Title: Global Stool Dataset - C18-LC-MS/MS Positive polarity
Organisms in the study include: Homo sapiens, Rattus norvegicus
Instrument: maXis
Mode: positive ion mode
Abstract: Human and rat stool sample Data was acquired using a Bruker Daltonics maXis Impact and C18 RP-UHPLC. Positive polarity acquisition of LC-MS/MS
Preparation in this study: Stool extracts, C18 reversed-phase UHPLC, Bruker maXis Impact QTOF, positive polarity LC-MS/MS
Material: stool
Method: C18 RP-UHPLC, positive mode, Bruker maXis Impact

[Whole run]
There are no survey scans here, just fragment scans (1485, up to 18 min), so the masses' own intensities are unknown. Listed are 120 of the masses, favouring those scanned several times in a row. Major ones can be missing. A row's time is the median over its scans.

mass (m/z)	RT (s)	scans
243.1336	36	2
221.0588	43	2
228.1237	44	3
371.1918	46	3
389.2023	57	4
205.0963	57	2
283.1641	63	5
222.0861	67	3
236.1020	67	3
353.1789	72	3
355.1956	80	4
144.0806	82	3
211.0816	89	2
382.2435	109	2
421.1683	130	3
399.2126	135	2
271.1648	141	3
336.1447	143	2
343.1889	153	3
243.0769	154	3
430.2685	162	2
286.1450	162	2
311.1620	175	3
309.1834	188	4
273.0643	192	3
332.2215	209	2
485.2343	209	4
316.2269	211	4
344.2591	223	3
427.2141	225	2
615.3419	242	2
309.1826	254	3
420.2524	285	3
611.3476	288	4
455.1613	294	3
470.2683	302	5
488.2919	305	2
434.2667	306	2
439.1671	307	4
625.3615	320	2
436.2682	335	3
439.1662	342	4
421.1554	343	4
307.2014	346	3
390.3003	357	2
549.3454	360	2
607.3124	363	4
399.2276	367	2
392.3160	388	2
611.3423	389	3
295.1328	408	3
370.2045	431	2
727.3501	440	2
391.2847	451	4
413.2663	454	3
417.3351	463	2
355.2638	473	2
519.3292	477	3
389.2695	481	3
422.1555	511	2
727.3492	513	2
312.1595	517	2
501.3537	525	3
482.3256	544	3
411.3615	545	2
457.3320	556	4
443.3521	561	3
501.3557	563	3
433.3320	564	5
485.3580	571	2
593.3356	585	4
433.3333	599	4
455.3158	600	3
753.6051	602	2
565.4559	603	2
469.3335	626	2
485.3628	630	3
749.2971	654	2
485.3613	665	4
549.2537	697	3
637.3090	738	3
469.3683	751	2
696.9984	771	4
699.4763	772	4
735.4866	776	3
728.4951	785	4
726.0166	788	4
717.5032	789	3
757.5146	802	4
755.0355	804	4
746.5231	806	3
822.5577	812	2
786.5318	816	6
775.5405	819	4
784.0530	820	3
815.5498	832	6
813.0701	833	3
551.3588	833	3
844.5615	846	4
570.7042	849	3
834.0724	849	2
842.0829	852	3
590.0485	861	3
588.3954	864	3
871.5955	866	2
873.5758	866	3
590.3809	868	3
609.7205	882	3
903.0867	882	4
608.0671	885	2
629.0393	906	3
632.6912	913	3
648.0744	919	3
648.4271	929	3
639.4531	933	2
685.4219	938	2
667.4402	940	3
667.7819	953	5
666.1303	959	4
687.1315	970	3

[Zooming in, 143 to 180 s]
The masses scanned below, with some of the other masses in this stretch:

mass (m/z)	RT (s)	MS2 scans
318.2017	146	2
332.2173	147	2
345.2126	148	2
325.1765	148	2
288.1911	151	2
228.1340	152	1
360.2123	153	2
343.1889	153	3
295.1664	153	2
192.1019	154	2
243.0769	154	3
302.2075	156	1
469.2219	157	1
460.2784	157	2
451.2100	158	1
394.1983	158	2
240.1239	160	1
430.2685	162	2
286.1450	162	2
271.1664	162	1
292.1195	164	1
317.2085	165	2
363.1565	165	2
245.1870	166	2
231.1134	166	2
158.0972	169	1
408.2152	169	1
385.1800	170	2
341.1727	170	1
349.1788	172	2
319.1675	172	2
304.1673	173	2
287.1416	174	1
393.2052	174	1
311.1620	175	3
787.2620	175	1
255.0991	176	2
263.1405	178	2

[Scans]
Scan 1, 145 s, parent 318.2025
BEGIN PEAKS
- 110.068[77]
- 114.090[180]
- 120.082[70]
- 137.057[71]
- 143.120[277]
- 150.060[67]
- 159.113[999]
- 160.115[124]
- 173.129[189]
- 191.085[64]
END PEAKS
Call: Likely formula C14H27N3O5 ([M+H]+, ion C14H28N3O5+). (p = 0.73). Class: Carboxylic acids and derivatives.
Peak assignments: 114.090 = C6H12NO+; 120.082 = C8H10N+; 159.113 = C7H15N2O2+ (loss of C7H13NO3); 173.129 = C8H17N2O2+ (loss of C6H11NO3)

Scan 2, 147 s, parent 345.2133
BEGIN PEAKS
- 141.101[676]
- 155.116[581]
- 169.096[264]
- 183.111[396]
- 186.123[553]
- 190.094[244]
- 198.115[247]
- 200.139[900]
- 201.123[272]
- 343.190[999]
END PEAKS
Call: Likely formula C15H28N4O5 ([M+H]+, ion C15H29N4O5+). A better scan would help confirm this. (p = 0.93).
Peak assignments: 141.101 = C7H13N2O+; 155.116 = C8H15N2O+ (loss of C7H14N2O4); 169.096 = C8H13N2O2+ (loss of C7H16N2O3); 186.123 = C8H16N3O2+ (loss of C7H13NO3); 200.139 = C9H18N3O2+ (loss of C6H11NO3); 201.123 = C9H17N2O3+ (loss of C6H12N2O2)
Structure candidates for C15H28N4O5 [M+H]+, most likely first: Asn-Val-Leu, CC(C)CC(NC(=O)C(NC(=O)C(N)CC(N)=O)C(C)C)C(=O)O, p=17%; Asn-Val-Ile, CCC(C)C(NC(=O)C(NC(=O)C(N)CC(N)=O)C(C)C)C(=O)O, p=5%; something else, p=78%

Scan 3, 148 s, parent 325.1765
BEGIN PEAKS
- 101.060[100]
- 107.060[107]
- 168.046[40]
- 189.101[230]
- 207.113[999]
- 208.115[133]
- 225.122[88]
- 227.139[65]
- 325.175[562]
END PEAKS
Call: Best ion formula, uncertain: C16H25N2O5+. (p = 0.84).
Peak assignments: 101.060 = C5H9O2+; 107.060 = C6H7N2+; 189.101 = C11H13N2O+ (loss of C5H12O4); 207.113 = C11H15N2O2+ (loss of C5H10O3); 225.122 = C11H17N2O3+ (loss of C5H8O2); 227.139 = C11H19N2O3+ (loss of C5H6O2); 325.175 = C16H25N2O5+ precursor

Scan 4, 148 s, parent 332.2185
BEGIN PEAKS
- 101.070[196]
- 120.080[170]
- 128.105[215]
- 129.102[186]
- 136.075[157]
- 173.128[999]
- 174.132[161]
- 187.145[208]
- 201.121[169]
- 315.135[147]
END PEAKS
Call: Best ion formula, uncertain: C15H30N3O5+. (p = 0.55).
Peak assignments: 101.070 = C4H9N2O+; 120.080 = C8H10N+; 129.102 = C6H13N2O+; 136.075 = C8H10NO+; 173.128 = C8H17N2O2+ (loss of C7H13NO3); 187.145 = C9H19N2O2+ (loss of C6H11NO3); 201.121 = C9H17N2O3+ (loss of C6H13NO2)
Structure candidates for C15H29N3O5 [M+H]+, most likely first: Thr-Val-Leu, CC(C)CC(NC(=O)C(NC(=O)C(N)C(C)O)C(C)C)C(=O)O, p=9%; Ser-Leu-Leu, CC(C)CC(NC(=O)C(CC(C)C)NC(=O)C(N)CO)C(=O)O, p=6%; Ser-Ile-Ile, CCC(C)C(NC(=O)C(NC(=O)C(N)CO)C(C)CC)C(=O)O, p=4%; Ser-Ile-Leu, CCC(C)C(NC(=O)C(N)CO)C(=O)NC(CC(C)C)C(=O)O, p=3%; something else, p=78%

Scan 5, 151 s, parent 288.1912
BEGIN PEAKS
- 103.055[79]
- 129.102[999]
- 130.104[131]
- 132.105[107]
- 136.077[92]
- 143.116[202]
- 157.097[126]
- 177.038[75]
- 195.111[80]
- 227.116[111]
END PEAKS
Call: Best ion formula, uncertain: C13H26N3O4+. (p = 0.56). Class: Carboxylic acids and derivatives.
Peak assignments: 103.055 = C8H7+; 129.102 = C6H13N2O+ (loss of C7H13NO3); 136.077 = C8H10NO+; 157.097 = C7H13N2O2+ (loss of C6H13NO2); 195.111 = C10H15N2O2+

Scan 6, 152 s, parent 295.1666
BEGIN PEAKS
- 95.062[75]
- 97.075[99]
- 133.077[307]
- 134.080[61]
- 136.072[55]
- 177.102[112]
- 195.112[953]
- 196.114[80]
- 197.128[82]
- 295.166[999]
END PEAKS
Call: Best ion formula, uncertain: C15H23N2O4+. (p = 0.61).
Peak assignments: 97.075 = C5H9N2+ (loss of C10H14O4); 133.077 = C8H9N2+ (loss of C7H14O4); 177.102 = C10H13N2O+ (loss of C5H10O3); 195.112 = C10H15N2O2+ (loss of C5H8O2); 197.128 = C10H17N2O2+ (loss of C5H6O2); 295.166 = C15H23N2O4+ precursor

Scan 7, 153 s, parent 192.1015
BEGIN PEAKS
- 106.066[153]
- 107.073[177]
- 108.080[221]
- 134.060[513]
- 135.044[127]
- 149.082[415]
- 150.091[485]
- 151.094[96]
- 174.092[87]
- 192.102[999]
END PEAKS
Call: Composition C11H14NO2+; not identified further. (p = 0.96).
Peak assignments: 106.066 = C7H8N+ (loss of C4H6O2); 108.080 = C7H10N+ (loss of C4H4O2); 134.060 = C8H8NO+ (loss of C3H6O); 135.044 = C8H7O2+ (loss of C3H7N); 150.091 = C9H12NO+ (loss of C2H2O); 174.092 = C11H12NO+ (loss of H2O)

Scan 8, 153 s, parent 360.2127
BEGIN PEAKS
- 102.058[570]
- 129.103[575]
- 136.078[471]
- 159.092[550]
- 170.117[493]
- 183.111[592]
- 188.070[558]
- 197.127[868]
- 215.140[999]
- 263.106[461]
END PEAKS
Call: Likely formula C16H29N3O6 ([M+H]+, ion C16H30N3O6+). A better scan would help confirm this. (p = 0.92).
Peak assignments: 129.103 = C6H13N2O+; 159.092 = C10H11N2+; 170.117 = C9H16NO2+ (loss of C7H14N2O4); 188.070 = C11H10NO2+; 197.127 = C10H17N2O2+ (loss of C6H13NO4); 215.140 = C10H19N2O3+ (loss of C6H11NO3)

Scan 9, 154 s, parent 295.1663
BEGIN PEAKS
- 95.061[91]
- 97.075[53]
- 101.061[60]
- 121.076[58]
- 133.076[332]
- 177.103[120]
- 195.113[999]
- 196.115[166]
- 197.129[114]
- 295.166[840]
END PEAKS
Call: Best ion formula, uncertain: C15H23N2O4+. (p = 0.61).
Peak assignments: 95.061 = C5H7N2+; 97.075 = C5H9N2+ (loss of C10H14O4); 101.061 = C5H9O2+ (loss of C10H14N2O2); 121.076 = C7H9N2+ (loss of C8H14O4); 133.076 = C8H9N2+ (loss of C7H14O4); 177.103 = C10H13N2O+ (loss of C5H10O3); 195.113 = C10H15N2O2+ (loss of C5H8O2); 197.129 = C10H17N2O2+ (loss of C5H6O2); 295.166 = C15H23N2O4+ precursor

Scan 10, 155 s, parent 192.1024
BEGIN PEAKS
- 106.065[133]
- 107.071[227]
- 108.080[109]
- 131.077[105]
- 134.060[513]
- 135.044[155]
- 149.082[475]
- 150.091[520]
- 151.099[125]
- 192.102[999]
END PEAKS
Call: Composition C11H14NO2+; not identified further.

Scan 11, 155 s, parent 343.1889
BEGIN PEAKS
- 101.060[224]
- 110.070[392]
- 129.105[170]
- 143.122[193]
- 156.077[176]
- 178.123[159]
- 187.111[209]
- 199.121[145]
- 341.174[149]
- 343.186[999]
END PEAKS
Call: Formula: undetermined. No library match.

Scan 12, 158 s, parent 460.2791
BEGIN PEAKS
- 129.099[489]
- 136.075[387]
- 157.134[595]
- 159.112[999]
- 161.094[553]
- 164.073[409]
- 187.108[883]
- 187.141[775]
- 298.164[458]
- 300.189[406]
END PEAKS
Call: Likely formula C20H37N5O7 ([M+H]+, ion C20H38N5O7+). A better scan would help confirm this. (p = 0.78).
Peak assignments: 136.075 = C8H10NO+; 157.134 = C8H17N2O+; 159.112 = C7H15N2O2+; 187.108 = C8H15N2O3+; 298.164 = C15H24NO5+ (loss of C5H14N4O2)

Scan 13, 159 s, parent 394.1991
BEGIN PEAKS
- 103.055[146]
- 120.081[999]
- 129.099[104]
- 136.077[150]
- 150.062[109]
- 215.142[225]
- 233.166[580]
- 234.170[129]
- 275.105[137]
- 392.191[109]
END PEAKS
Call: Likely formula C19H27N3O6 ([M+H]+, ion C19H28N3O6+). A better scan would help confirm this. (p = 0.84).
Peak assignments: 103.055 = C8H7+; 120.081 = C8H10N+; 136.077 = C8H10NO+; 215.142 = C15H19O+ (loss of C4H9N3O5); 233.166 = C14H21N2O+ (loss of C5H7NO5)
Structure candidates for C19H27N3O6 [M+H]+, most likely first: Leu-Phe-Asp, CC(C)CC(N)C(=O)NC(Cc1ccccc1)C(=O)NC(CC(=O)O)C(=O)O, p=6%; Phe-Leu-Asp, CC(C)CC(NC(=O)C(N)Cc1ccccc1)C(=O)NC(CC(=O)O)C(=O)O, p=4%; Phe-Glu-Val, CC(C)C(NC(=O)C(CCC(=O)O)NC(=O)C(N)Cc1ccccc1)C(=O)O, p=3%; Phe-Ile-Asp, CCC(C)C(NC(=O)C(N)Cc1ccccc1)C(=O)NC(CC(=O)O)C(=O)O, p=3%; something else, p=84%

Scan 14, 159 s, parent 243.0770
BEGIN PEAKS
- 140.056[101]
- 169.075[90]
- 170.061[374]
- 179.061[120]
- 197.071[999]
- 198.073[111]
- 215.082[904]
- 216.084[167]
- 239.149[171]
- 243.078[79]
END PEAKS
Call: Likely formula C13H10N2O3 ([M+H]+, ion C13H11N2O3+). A better scan would help confirm this. (p = 0.76).
Peak assignments: 169.075 = C11H9N2+ (loss of C2H2O3); 170.061 = C11H8NO+ (loss of C2H3NO2); 179.061 = C12H7N2+ (loss of CH2O2 + H2O); 197.071 = C12H9N2O+ (loss of CH2O2); 215.082 = C12H11N2O2+ (loss of CO); 243.078 = C13H11N2O3+ precursor

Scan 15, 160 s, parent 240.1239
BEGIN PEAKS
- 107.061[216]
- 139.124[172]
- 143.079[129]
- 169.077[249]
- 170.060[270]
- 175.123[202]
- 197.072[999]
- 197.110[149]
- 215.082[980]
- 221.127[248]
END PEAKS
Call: Formula: undetermined. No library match.

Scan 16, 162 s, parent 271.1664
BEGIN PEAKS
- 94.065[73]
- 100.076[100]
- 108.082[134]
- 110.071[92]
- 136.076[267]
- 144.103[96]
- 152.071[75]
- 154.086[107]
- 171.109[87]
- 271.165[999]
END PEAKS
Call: Candidate ion formulas, none certain: C13H23N2O4+ 0.66. Top candidate: [M+H]+ of C13H22N2O4. If C13H23N2O4+: peaks explained: 154.086 C8H12NO2+, 152.071 C8H10NO2+, 136.076 C8H10NO+, 108.082 C7H10N+, 100.076 C5H10NO+, 94.065 C6H8N+. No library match.

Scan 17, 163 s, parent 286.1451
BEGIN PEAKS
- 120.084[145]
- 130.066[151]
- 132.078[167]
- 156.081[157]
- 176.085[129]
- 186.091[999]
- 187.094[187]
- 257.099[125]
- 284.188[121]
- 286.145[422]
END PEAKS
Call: Likely formula C17H19NO3 ([M+H]+, ion C17H20NO3+). (p = 0.79).
Peak assignments: 130.066 = C9H8N+ (loss of C8H12O3); 156.081 = C11H10N+ (loss of C6H10O3); 186.091 = C12H12NO+ (loss of C5H8O2); 286.145 = C17H20NO3+ precursor

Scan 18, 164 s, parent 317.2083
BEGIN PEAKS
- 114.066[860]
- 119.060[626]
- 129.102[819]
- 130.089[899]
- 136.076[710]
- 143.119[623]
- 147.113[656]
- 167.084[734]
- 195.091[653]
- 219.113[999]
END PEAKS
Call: Best ion formula, uncertain: C15H29N2O5+. A better scan would help confirm this. Much of the strong signal is not assigned to this ion.

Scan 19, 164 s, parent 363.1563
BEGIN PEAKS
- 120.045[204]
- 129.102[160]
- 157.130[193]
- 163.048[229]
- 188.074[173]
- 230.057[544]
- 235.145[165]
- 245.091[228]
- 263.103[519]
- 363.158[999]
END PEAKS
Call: Best ion formula, uncertain: C18H23N2O6+. This spectrum alone may not be enough to confirm it. (p = 0.54).
Peak assignments: 120.045 = C7H6NO+; 129.102 = C6H13N2O+; 235.145 = C13H19N2O2+ (loss of C5H4O4); 245.091 = C13H13N2O3+ (loss of C5H10O3); 263.103 = C13H15N2O4+ (loss of C5H8O2); 363.158 = C18H23N2O6+ precursor

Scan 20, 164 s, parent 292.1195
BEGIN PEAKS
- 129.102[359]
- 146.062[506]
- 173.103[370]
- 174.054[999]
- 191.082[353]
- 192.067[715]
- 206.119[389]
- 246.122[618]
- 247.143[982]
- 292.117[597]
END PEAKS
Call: Neutral losses: C3H2O3 to 206.119, C6H10O4 to 146.062. Formula: undetermined. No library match.

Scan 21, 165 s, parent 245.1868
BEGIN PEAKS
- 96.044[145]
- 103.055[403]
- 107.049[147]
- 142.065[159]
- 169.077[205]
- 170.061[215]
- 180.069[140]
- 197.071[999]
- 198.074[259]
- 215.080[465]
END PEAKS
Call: Best ion formula, uncertain: C12H25N2O3+. A better scan would help confirm this. Much of the strong signal is not assigned to this ion.

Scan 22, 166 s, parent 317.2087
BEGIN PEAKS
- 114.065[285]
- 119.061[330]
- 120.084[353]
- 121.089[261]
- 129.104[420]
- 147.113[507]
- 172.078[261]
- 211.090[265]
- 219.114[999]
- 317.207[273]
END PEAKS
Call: Best ion formula, uncertain: C15H29N2O5+. A better scan would help confirm this.

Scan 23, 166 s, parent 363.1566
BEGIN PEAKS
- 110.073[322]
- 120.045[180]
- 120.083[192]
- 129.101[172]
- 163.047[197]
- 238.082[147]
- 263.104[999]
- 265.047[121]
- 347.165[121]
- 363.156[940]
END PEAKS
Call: [M+H]+ of C18H22N2O6, probably CC(C)(C)OC(=O)NC(Cc1ccccc1)C(=O)ON1C(=O)CCC1=O. (p = 0.71).
Peak assignments: 120.045 = C7H6NO+; 129.101 = C6H13N2O+; 263.104 = C13H15N2O4+ (piece *NC(Cc1ccccc1)C(=O)ON1C(=O)CCC1=O); 265.047 = C11H9N2O6+ (loss of C7H14); 363.156 = C18H23N2O6+ precursor
Structure candidates for C18H22N2O6 [M+H]+, most likely first: CC(C)(C)OC(=O)NC(Cc1ccccc1)C(=O)ON1C(=O)CCC1=O, p=71%; something else, p=29%

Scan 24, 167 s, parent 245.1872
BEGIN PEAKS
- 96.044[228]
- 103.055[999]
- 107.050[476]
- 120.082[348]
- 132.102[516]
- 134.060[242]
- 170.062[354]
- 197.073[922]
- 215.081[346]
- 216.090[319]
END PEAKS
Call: Best ion formula, uncertain: C12H25N2O3+. A better scan would help confirm this. Much of the strong signal is not assigned to this ion.

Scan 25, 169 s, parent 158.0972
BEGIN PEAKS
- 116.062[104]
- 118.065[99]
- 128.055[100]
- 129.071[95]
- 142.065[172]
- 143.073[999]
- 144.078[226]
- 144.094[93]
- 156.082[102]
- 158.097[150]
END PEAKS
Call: Likely formula C11H11N ([M+H]+, ion C11H12N+). A better scan would help confirm this. (p = 0.84).
Peak assignments: 118.065 = C8H8N+ (loss of C3H4); 129.071 = C10H9+ (loss of CH3N); 142.065 = C10H8N+ (loss of CH4); 158.097 = C11H12N+ precursor

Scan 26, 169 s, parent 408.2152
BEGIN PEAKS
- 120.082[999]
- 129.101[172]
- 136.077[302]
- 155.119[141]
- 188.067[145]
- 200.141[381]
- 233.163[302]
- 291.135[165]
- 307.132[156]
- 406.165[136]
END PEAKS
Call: Low-mass fragments fit 155.119 C8H15N2O+, 136.077 C8H10NO+, 120.082 C8H10N+. Formula: undetermined. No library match.

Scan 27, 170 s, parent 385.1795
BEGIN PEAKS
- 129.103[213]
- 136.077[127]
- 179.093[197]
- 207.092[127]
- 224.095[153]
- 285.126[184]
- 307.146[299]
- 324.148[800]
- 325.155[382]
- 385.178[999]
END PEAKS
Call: Best ion formula, uncertain: C21H25N2O5+. A better scan would help confirm this. (p = 0.74).
Peak assignments: 129.103 = C6H13N2O+; 136.077 = C8H10NO+; 207.092 = C14H11N2+ (loss of C7H14O5); 307.146 = C19H19N2O2+ (loss of C2H6O3); 325.155 = C19H21N2O3+ (loss of C2H4O2); 385.178 = C21H25N2O5+ precursor

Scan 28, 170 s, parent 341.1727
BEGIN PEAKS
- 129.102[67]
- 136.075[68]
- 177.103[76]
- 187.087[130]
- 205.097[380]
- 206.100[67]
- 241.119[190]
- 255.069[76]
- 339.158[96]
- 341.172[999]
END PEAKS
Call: Likely formula C16H24N2O6 ([M+H]+, ion C16H25N2O6+). A better scan would help confirm this. (p = 0.80).
Peak assignments: 129.102 = C6H13N2O+; 136.075 = C8H10NO+; 177.103 = C10H13N2O+ (loss of C6H12O5); 187.087 = C11H11N2O+; 205.097 = C11H13N2O2+ (loss of C5H12O4); 241.119 = C11H17N2O4+ (loss of C5H8O2); 341.172 = C16H25N2O6+ precursor

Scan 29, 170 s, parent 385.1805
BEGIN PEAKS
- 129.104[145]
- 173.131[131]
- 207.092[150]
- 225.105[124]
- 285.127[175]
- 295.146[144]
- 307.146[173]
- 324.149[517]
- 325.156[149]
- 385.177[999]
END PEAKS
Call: Neutral losses: C2H4O2 to 325.156. Candidate ion formulas, none certain: C18H29N2O5S+ 0.10. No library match.

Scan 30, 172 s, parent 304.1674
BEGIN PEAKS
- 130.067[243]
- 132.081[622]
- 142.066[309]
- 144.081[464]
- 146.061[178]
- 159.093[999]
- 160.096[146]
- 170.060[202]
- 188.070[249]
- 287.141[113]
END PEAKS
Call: Tentatively tryptophylvaline, CC(C)C(NC(=O)C(N)Cc1c[nH]c2ccccc12)C(=O)O or a related isomer (C16H21N3O3, [M+H]+). (p = 0.70). Class: Carboxylic acids and derivatives.
Peak assignments: 132.081 = C9H10N+ (loss of C7H12N2O3); 142.066 = C10H8N+ (loss of C6H14N2O3); 144.081 = C10H10N+ (loss of C6H12N2O3); 146.061 = C9H8NO+ (loss of C7H14N2O2); 159.093 = C10H11N2+ (loss of C6H11NO3); 170.060 = C11H8NO+ (loss of C5H14N2O2); 188.070 = C11H10NO2+ (loss of C5H12N2O); 287.141 = C16H19N2O3+ (loss of NH3)

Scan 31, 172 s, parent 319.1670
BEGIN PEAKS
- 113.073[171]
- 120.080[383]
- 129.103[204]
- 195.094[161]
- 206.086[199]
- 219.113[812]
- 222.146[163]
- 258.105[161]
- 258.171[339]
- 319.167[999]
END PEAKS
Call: Low-mass fragments fit 120.080 C8H10N+. Formula: undetermined. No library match.

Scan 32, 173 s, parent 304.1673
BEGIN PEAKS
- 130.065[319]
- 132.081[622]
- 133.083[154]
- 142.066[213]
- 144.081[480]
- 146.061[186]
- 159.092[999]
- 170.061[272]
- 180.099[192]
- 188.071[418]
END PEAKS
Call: Tentatively tryptophylvaline, CC(C)C(NC(=O)C(N)Cc1c[nH]c2ccccc12)C(=O)O or a related isomer (C16H21N3O3, [M+H]+). (p = 0.69). Class: Carboxylic acids and derivatives.
Peak assignments: 130.065 = C9H8N+ (loss of C7H14N2O3); 132.081 = C9H10N+ (loss of C7H12N2O3); 142.066 = C10H8N+ (loss of C6H14N2O3); 144.081 = C10H10N+ (loss of C6H12N2O3); 146.061 = C9H8NO+ (loss of C7H14N2O2); 159.092 = C10H11N2+ (loss of C6H11NO3); 170.061 = C11H8NO+ (loss of C5H14N2O2); 188.071 = C11H10NO2+ (loss of C5H12N2O)

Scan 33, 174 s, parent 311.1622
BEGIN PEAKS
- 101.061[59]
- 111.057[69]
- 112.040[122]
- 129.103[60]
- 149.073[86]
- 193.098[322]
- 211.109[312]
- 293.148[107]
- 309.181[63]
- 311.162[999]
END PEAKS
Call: Low-mass fragments fit 129.103 C6H13N2O+, 112.040 C5H6NO2+, 101.061 C5H9O2+. Formula: undetermined. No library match.

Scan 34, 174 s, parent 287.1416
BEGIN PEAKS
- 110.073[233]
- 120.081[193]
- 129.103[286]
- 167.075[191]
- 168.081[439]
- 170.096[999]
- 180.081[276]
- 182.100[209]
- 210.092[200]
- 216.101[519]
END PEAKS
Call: Elutes with scan 30, and the two masses fit one molecule, C16H21N3O3, as [M+H]+ there and [M+H-NH3]+ here. That would make the ion C16H19N2O3+.
Peak assignments: 120.081 = C8H10N+ (loss of C8H9NO3); 129.103 = C6H13N2O+ (loss of C10H6O2); 168.081 = C12H10N+ (loss of C4H9NO3); 170.096 = C12H12N+ (loss of C4H7NO3); 180.081 = C13H10N+ (loss of C3H9NO3); 210.092 = C14H12NO+ (loss of C2H7NO2); 216.101 = C13H14NO2+ (loss of C3H5NO)

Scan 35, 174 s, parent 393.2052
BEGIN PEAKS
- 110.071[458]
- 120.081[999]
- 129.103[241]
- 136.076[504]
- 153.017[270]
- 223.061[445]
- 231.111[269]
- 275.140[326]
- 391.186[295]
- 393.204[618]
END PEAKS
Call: Low-mass fragments fit 136.076 C8H10NO+, 129.103 C6H13N2O+, 120.081 C8H10N+. Formula: undetermined. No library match.

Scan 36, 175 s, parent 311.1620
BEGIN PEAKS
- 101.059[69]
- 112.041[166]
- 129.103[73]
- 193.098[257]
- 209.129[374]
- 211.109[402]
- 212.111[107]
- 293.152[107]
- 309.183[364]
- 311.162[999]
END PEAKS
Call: Neutral losses: H2O to 293.152. Formula: undetermined. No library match.

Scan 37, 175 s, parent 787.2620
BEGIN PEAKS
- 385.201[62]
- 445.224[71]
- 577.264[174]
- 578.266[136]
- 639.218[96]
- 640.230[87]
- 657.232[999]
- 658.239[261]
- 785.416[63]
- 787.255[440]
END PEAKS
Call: Best ion formula, uncertain: C31H44N6O16P+. A better scan would help confirm this. (p = 0.66)

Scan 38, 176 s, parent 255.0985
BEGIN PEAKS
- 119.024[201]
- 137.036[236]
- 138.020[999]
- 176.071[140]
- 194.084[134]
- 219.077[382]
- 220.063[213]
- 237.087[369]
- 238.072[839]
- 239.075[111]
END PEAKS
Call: Composition C11H15N2O5+; not identified further. (p = 1.00).
Peak assignments: 137.036 = C6H5N2O2+ (loss of C5H10O3); 138.020 = C6H4NO3+ (loss of C5H11NO2); 176.071 = C10H10NO2+ (loss of CH5NO3); 219.077 = C11H11N2O3+ (loss of 2 H2O); 237.087 = C11H13N2O4+ (loss of H2O); 238.072 = C11H12NO5+ (loss of NH3)

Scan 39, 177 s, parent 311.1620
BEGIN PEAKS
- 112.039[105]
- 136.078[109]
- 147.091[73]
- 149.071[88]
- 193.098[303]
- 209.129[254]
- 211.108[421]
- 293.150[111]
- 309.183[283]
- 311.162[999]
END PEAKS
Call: Neutral losses: H2O to 293.150. Low-mass fragments fit 112.039 C5H6NO2+. Formula: undetermined. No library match.

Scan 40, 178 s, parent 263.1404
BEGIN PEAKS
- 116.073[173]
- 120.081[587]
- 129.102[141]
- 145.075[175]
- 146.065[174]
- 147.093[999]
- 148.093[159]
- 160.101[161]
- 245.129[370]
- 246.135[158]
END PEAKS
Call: Best ion formula, uncertain: C14H19N2O3+.

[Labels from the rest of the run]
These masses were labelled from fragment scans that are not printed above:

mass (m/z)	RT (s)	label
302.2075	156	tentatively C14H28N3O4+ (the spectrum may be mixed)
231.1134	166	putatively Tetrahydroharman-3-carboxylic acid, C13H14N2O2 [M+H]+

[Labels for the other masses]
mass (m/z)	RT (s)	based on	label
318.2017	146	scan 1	probably C14H27N3O5 [M+H]+
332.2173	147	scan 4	tentatively C15H30N3O5+
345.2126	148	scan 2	probably C15H28N4O5 [M+H]+
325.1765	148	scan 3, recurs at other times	tentatively C16H25N2O5+ (perhaps background, or a peak's tail)
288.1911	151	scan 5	tentatively C13H26N3O4+
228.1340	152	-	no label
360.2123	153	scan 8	probably C16H29N3O6 [M+H]+
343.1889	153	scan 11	no label
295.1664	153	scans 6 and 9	tentatively C15H23N2O4+
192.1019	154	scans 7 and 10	C11H14NO2+
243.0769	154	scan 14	probably C13H10N2O3 [M+H]+
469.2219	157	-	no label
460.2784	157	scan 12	probably C20H37N5O7 [M+H]+
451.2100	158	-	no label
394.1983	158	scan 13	probably C19H27N3O6 [M+H]+
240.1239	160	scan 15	no label
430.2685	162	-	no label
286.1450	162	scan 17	probably C17H19NO3 [M+H]+
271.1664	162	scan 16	no label
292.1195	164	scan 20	no label
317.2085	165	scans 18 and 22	tentatively C15H29N2O5+ (the spectrum may be mixed)
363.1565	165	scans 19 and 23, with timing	likely CC(C)(C)OC(=O)NC(Cc1ccccc1)C(=O)ON1C(=O)CCC1=O, C18H22N2O6 [M+H]+, though it may just be [M+Na]+ of the molecule that gives 341.1727 (C16H24N2O6)
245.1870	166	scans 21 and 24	tentatively C12H25N2O3+ (the spectrum may be mixed)
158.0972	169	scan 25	probably C11H11N [M+H]+
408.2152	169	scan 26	no label
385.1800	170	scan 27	tentatively C21H25N2O5+
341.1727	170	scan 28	probably C16H24N2O6 [M+H]+
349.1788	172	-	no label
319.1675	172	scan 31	no label
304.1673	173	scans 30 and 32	tentatively tryptophylvaline or an isomer, C16H21N3O3 [M+H]+
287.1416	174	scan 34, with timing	probably [M+H-NH3]+ of the molecule that gives 304.1673 (tentatively tryptophylvaline or an isomer)
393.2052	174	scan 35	no label
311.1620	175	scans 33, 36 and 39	no label
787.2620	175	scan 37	tentatively C31H44N6O16P+
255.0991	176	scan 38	C11H15N2O5+
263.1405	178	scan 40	tentatively C14H19N2O3+

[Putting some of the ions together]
- At 173 s, 2 masses probably come from one molecule, tentatively tryptophylvaline or an isomer (C16H21N3O3): 304.1673 [M+H]+ and 287.1416 [M+H-NH3]+.